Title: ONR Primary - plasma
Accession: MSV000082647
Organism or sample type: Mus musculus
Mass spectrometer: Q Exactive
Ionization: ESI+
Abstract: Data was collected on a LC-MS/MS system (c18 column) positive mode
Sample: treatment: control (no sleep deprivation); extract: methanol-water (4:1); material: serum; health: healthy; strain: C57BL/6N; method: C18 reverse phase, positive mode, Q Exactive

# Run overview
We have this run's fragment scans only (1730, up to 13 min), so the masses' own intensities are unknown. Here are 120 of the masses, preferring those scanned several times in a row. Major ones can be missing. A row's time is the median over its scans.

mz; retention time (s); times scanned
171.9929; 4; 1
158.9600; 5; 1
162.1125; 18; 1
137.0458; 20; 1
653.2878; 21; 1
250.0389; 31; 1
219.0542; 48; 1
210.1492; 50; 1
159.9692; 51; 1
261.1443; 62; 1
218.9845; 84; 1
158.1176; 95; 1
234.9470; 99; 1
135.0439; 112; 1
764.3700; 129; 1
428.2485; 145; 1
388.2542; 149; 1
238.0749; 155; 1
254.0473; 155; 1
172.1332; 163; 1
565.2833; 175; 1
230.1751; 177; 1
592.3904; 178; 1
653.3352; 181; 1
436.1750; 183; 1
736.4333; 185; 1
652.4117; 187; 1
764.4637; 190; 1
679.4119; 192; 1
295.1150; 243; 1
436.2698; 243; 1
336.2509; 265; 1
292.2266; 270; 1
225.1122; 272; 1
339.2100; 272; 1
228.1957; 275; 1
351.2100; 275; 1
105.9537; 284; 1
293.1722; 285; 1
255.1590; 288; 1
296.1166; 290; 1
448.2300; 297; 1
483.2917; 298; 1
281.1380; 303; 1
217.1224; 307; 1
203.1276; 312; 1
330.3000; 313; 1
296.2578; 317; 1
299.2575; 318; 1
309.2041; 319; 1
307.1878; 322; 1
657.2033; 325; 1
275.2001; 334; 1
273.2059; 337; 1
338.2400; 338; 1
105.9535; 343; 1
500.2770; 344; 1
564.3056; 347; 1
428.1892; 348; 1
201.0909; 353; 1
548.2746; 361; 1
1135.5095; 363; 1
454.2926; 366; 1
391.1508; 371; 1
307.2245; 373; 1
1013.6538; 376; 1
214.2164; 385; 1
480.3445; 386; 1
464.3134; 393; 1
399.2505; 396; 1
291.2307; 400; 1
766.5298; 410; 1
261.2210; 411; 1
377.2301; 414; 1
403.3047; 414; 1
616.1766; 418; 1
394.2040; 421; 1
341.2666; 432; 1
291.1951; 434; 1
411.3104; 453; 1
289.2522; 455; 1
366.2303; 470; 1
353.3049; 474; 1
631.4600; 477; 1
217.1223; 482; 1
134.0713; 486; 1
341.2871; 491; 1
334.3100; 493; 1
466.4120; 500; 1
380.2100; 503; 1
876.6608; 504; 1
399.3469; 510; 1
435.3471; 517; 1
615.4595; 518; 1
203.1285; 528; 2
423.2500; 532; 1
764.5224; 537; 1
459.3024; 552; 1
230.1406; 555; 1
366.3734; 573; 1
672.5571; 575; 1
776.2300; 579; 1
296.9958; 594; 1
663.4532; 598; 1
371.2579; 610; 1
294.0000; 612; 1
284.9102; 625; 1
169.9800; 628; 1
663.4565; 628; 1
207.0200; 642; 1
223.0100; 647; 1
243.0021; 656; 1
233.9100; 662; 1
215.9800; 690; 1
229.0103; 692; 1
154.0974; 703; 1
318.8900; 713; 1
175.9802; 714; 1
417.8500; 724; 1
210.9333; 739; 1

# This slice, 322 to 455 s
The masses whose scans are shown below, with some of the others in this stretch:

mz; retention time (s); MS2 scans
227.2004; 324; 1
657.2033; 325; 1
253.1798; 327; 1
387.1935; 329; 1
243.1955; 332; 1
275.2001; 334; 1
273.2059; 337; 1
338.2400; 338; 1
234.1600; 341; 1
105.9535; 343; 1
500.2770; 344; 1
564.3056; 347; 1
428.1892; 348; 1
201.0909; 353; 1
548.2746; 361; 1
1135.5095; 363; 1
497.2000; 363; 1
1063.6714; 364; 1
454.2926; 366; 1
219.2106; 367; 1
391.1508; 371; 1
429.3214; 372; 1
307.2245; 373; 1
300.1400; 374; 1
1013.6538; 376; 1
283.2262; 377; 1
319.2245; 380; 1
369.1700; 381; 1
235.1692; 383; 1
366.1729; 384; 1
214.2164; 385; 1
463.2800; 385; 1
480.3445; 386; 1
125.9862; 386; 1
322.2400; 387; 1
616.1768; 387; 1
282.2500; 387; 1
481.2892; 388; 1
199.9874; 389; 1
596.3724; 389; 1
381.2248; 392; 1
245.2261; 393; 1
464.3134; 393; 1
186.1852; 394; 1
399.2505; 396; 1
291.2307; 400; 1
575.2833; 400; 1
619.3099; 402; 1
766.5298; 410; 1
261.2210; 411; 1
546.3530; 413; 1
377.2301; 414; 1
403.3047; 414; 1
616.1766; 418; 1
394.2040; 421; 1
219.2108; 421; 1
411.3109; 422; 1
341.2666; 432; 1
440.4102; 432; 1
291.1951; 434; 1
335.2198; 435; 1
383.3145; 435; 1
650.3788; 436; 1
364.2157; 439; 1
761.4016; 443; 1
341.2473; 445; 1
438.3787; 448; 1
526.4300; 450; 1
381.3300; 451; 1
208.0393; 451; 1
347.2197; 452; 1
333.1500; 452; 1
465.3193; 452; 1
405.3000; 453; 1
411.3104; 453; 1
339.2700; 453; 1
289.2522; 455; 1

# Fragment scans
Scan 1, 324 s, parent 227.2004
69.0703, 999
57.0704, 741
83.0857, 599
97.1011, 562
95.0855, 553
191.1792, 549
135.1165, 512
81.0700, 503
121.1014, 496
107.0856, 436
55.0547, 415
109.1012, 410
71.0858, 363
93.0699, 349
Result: Ion formula C14H27O2+; adduct and structure open.
Assigned peaks: 55.0547 C4H7+; 57.0704 C4H9+; 69.0703 C5H9+; 71.0858 C5H11+; 81.0700 C6H9+; 83.0857 C6H11+; 93.0699 C7H9+; 95.0855 C7H11+; 97.1011 C7H13+; 107.0856 C8H11+; 109.1012 C8H13+; 121.1014 C9H13+; 191.1792 C14H23+ (loss of 2 H2O)

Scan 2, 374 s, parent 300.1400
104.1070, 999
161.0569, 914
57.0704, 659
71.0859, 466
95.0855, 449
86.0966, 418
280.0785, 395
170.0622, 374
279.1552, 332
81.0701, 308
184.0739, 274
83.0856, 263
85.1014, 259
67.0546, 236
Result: By mass alone: 104.1070 C5H14NO+, 95.0855 C7H11+, 86.0966 C5H12N+, 85.1014 C6H13+, 83.0856 C6H11+, 81.0701 C6H9+, 71.0859 C5H11+, 67.0546 C5H7+, 57.0704 C4H9+. No formula scored well. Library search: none.

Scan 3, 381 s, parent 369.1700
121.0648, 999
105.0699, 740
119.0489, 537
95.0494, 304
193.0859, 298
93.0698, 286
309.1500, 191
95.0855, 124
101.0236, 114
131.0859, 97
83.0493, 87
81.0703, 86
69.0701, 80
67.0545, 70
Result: Tentative composition C22H25O5+.
Assigned peaks: 67.0545 C5H7+; 69.0701 C5H9+; 81.0703 C6H9+; 83.0493 C5H7O+; 93.0698 C7H9+; 95.0494 C6H7O+; 95.0855 C7H11+; 101.0236 C4H5O3+; 105.0699 C8H9+; 119.0489 C8H7O+; 121.0648 C8H9O+; 131.0859 C10H11+; 193.0859 C11H13O3+

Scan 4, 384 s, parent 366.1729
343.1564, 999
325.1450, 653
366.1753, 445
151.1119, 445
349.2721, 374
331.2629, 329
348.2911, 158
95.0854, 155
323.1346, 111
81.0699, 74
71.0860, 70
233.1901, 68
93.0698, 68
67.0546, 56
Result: By mass alone: 151.1119 C10H15O+, 95.0854 C7H11+, 93.0698 C7H9+, 81.0699 C6H9+, 71.0860 C5H11+, 67.0546 C5H7+. No formula scored well. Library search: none.

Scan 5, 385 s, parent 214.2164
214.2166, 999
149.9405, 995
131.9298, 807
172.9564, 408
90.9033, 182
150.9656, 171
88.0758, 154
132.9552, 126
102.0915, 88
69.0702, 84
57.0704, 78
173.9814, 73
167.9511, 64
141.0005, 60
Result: Ion formula C13H28NO+; adduct and structure open. A better scan would help confirm this. Much of the strong signal is not assigned to this ion.

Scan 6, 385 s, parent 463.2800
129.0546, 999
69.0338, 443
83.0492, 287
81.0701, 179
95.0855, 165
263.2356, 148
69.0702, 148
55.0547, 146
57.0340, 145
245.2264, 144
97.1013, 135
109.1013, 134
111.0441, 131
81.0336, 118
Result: By mass alone: 129.0546 C6H9O3+, 111.0441 C6H7O2+, 109.1013 C8H13+, 97.1013 C7H13+, 95.0855 C7H11+, 83.0492 C5H7O+, 81.0701 C6H9+, 81.0336 C5H5O+, 69.0702 C5H9+, 69.0338 C4H5O+, 57.0340 C3H5O+, 55.0547 C4H7+. No formula scored well. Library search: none.

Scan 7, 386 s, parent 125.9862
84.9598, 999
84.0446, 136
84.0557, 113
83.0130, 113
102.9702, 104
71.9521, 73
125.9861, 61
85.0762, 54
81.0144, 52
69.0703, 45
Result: No formula scored well. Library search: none.

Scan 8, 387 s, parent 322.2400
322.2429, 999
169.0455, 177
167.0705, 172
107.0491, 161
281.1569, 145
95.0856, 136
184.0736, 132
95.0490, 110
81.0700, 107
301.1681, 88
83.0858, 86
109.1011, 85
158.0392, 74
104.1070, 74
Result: By mass alone: 109.1011 C8H13+, 107.0491 C7H7O+, 104.1070 C5H14NO+, 95.0856 C7H11+, 95.0490 C6H7O+, 83.0858 C6H11+, 81.0700 C6H9+. No formula scored well. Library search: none.

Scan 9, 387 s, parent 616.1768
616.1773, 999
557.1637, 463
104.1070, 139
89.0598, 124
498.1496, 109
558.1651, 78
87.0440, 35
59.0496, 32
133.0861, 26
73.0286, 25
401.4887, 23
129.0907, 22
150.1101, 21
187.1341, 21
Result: By mass alone: 133.0861 C6H13O3+, 104.1070 C5H14NO+, 89.0598 C4H9O2+, 87.0440 C4H7O2+, 73.0286 C3H5O2+, 59.0496 C3H7O+. Formula candidates: C28H30N3O13+, score 0.38. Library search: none.

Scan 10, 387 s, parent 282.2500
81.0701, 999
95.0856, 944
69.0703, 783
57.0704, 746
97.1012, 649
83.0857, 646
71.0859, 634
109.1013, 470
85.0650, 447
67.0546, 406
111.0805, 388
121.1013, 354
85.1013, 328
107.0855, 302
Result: By mass alone: 85.1013 C6H13+, 81.0701 C6H9+, 71.0859 C5H11+, 69.0703 C5H9+, 67.0546 C5H7+, 57.0704 C4H9+. No formula scored well. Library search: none.

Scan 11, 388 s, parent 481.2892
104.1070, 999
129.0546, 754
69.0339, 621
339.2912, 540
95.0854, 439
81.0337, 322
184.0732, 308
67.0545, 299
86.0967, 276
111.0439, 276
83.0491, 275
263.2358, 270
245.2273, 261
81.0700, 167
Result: By mass alone: 129.0546 C6H9O3+, 111.0439 C6H7O2+, 104.1070 C5H14NO+, 95.0854 C7H11+, 86.0967 C5H12N+, 83.0491 C5H7O+, 81.0700 C6H9+, 81.0337 C5H5O+, 69.0339 C4H5O+, 67.0545 C5H7+. No formula scored well. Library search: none.

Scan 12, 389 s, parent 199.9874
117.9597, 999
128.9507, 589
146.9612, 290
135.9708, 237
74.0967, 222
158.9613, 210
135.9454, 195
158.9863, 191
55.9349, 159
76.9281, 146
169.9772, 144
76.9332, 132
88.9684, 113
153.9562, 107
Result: Reads as inorganic or metal-containing ion.

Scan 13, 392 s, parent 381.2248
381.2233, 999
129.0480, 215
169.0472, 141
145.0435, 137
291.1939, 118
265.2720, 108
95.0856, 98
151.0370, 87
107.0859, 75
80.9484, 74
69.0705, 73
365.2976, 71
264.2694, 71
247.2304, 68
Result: Ion formula C19H34NaO6+; adduct and structure open. A better scan would help confirm this.

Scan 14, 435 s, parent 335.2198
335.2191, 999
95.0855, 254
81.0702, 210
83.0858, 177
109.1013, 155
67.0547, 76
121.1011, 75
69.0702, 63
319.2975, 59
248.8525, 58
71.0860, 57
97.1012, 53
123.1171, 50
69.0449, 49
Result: C18H32NaO4+; most likely C18H32O4 as [M+Na]+. No structure assigned.
Assigned peaks: 67.0547 C5H7+; 69.0702 C5H9+; 71.0860 C5H11+; 81.0702 C6H9+; 83.0858 C6H11+; 95.0855 C7H11+; 97.1012 C7H13+; 109.1013 C8H13+; 121.1011 C9H13+; 123.1171 C9H15+; 335.2191 precursor

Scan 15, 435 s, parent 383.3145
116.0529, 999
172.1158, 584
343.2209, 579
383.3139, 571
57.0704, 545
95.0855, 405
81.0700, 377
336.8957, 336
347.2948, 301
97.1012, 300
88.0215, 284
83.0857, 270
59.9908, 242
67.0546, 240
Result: Mass differences fit 2 H2O to 347.2948. By mass alone: 97.1012 C7H13+, 95.0855 C7H11+, 83.0857 C6H11+, 81.0700 C6H9+, 67.0546 C5H7+, 57.0704 C4H9+. No formula scored well. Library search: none.

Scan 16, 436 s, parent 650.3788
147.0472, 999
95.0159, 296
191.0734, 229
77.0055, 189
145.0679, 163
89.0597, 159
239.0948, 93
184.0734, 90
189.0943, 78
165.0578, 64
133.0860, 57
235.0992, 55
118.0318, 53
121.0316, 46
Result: By mass alone: 133.0860 C6H13O3+, 89.0597 C4H9O2+. No formula scored well. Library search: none.

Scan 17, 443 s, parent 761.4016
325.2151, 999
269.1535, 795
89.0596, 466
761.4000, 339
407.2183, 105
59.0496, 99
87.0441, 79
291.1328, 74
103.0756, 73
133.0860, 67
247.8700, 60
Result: By mass alone: 133.0860 C6H13O3+, 103.0756 C5H11O2+, 89.0596 C4H9O2+, 87.0441 C4H7O2+, 59.0496 C3H7O+. No formula scored well. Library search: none.

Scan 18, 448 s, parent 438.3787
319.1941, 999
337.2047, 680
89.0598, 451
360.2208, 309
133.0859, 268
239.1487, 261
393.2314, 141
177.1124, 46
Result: Ion formula C23H52NO6+; adduct and structure open. A better scan would help confirm this. Much of the strong signal is not assigned to this ion.

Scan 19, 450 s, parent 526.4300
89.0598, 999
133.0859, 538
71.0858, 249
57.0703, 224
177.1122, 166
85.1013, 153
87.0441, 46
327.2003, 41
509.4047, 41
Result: Likely CCCCCCCCCCCCCOCCOCCOCCOCCOCCOCCOCCO or a close isomer (C27H56O8, [M+NH4]+). Class: Organooxygen compounds.
Assigned peaks: 57.0703 C4H9+; 71.0858 C5H11+; 85.1013 C6H13+; 87.0441 C4H7O2+; 327.2003 C14H31O8+; 509.4047 C27H57O8+ (loss of NH3)

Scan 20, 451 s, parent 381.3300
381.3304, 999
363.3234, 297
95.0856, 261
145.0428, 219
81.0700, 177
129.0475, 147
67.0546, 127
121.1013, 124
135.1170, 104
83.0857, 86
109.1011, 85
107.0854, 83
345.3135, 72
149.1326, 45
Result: By mass alone: 149.1326 C11H17+, 135.1170 C10H15+, 121.1013 C9H13+, 109.1011 C8H13+, 107.0854 C8H11+, 95.0856 C7H11+, 83.0857 C6H11+, 81.0700 C6H9+, 67.0546 C5H7+. No formula scored well. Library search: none.

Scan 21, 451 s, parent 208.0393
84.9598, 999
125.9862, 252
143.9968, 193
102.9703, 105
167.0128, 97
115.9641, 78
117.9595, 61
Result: Probably not a sample metabolite as such: calcium adduct ion, CaC7H10N3O2+.

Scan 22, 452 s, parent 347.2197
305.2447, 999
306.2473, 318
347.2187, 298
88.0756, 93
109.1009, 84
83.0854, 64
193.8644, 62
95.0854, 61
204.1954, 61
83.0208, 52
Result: By mass alone: 109.1009 C8H13+, 95.0854 C7H11+, 88.0756 C4H10NO+, 83.0854 C6H11+. No formula scored well. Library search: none.

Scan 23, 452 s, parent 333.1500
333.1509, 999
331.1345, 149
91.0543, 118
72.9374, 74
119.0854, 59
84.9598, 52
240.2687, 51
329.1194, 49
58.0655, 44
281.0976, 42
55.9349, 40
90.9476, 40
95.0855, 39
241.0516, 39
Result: Probably not a sample metabolite as such: iron adduct ion, FeC16H27N3O+.

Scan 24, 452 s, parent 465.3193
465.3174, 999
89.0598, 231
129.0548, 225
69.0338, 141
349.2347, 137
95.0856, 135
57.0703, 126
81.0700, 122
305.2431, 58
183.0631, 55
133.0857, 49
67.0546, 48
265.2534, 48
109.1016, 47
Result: Tentative composition C25H46NaO6+. A better scan would help confirm this.
Assigned peaks: 57.0703 C4H9+; 67.0546 C5H7+; 69.0338 C4H5O+; 81.0700 C6H9+; 95.0856 C7H11+; 109.1016 C8H13+; 129.0548 C6H9O3+; 183.0631 C7H12NaO4+; 265.2534 C18H33O+; 349.2347 C19H34NaO4+; 465.3174 precursor

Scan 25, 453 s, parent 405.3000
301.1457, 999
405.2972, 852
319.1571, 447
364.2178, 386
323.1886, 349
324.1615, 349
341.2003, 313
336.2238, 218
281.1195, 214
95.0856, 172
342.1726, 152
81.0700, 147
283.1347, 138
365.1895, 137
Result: By mass alone: 95.0856 C7H11+, 81.0700 C6H9+. No formula scored well. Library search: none.

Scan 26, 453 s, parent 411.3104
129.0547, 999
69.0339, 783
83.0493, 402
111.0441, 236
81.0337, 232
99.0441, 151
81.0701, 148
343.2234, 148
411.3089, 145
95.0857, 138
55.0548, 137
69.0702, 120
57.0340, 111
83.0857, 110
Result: Tentatively Sorbitan monooleate, CCCCCCCCC=CCCCCCCCC(=O)OCC(O)C1OCC(O)C1O or a related isomer (C24H44O6, [M+H-H2O]+).
Chance of each structure: 42% Sorbitan monooleate, CCCCCCCCC=CCCCCCCCC(=O)OCC(O)C1OCC(O)C1O as [M+H-H2O]+; 22% CCCCCCCCC=CCCCCCCCC(=O)OC1COC2C(O)COC12 as [M+H]+; 5% CCCCCCCCC=CCCCCCCCC(=O)OC(CO)C1OCC(O)C1O as [M+H-H2O]+; 31% none of these
Assigned peaks: 55.0548 C4H7+; 57.0340 C3H5O+; 69.0339 C4H5O+; 69.0702 C5H9+; 81.0337 C5H5O+; 81.0701 C6H9+; 83.0493 C5H7O+; 83.0857 C6H11+; 95.0857 C7H11+; 99.0441 C5H7O2+; 111.0441 C6H7O2+; 129.0547 C6H9O3+; 411.3089 precursor

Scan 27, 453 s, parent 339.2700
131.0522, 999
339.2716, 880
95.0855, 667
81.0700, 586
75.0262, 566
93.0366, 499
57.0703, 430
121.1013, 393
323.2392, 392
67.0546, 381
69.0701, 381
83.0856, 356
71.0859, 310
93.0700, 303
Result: By mass alone: 121.1013 C9H13+, 95.0855 C7H11+, 93.0700 C7H9+, 83.0856 C6H11+, 81.0700 C6H9+, 71.0859 C5H11+, 69.0701 C5H9+, 67.0546 C5H7+, 57.0703 C4H9+. No formula scored well. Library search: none.

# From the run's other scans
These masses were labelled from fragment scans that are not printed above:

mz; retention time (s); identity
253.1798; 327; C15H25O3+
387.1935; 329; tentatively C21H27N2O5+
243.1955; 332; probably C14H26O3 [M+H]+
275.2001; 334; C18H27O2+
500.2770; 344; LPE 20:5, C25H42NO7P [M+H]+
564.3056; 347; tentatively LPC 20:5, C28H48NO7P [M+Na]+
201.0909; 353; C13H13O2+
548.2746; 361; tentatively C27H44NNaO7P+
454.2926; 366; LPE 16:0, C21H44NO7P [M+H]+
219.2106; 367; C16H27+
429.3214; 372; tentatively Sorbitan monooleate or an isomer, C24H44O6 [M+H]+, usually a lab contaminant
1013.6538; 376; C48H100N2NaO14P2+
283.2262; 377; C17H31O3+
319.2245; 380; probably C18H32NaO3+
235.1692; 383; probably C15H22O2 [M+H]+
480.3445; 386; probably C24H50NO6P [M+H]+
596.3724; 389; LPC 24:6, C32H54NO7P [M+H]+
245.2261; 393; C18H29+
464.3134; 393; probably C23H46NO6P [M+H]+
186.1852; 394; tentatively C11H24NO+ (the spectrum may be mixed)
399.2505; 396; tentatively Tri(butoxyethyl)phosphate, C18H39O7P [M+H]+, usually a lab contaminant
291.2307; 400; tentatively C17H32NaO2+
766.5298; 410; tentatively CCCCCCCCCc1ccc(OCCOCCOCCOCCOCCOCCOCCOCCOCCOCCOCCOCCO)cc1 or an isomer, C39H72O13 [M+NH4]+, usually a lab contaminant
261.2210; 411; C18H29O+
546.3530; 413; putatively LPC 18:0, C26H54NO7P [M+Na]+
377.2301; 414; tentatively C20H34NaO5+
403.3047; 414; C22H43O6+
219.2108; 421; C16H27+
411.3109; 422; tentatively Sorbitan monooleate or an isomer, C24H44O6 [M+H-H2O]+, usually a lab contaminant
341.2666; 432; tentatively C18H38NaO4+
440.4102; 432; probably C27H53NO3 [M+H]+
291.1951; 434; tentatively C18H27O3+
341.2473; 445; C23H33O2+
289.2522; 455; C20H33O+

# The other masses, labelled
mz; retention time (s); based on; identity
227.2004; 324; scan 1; C14H27O2+
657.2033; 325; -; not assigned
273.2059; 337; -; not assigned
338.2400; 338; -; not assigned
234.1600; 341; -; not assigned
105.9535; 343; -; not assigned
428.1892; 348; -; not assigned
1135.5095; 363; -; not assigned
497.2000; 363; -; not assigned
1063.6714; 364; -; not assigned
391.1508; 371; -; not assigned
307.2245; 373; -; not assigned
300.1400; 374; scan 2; not assigned
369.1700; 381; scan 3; tentatively C22H25O5+
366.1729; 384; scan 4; not assigned
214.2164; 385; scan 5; probably C13H28NO+ (the spectrum may be mixed)
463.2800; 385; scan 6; not assigned
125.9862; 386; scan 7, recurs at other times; not assigned (perhaps background, or a peak's tail)
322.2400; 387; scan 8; not assigned
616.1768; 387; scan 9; not assigned
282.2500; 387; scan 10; not assigned
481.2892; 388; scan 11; not assigned
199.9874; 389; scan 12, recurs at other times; probably an inorganic or metal-containing ion (perhaps background, or a peak's tail)
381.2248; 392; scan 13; probably C19H34NaO6+
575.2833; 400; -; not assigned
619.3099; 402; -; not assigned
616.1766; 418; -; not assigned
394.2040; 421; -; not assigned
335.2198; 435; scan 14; probably C18H32O4 [M+Na]+
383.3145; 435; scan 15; not assigned
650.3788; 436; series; likely a PEG-type polymer or detergent, one of a series with steps of C2H4O
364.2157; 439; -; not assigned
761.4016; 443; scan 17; not assigned
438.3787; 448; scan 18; probably C23H52NO6+ (the spectrum may be mixed)
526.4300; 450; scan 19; likely CCCCCCCCCCCCCOCCOCCOCCOCCOCCOCCOCCO or an isomer, C27H56O8 [M+NH4]+, usually a lab contaminant
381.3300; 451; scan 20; not assigned
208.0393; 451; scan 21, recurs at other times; probably a calcium adduct ion (perhaps background, or a peak's tail)
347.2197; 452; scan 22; not assigned
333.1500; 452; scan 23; probably an iron adduct ion
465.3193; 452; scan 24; tentatively C25H46NaO6+
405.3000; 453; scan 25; not assigned
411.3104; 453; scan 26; tentatively Sorbitan monooleate or an isomer, C24H44O6 [M+H-H2O]+, usually a lab contaminant
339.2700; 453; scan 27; not assigned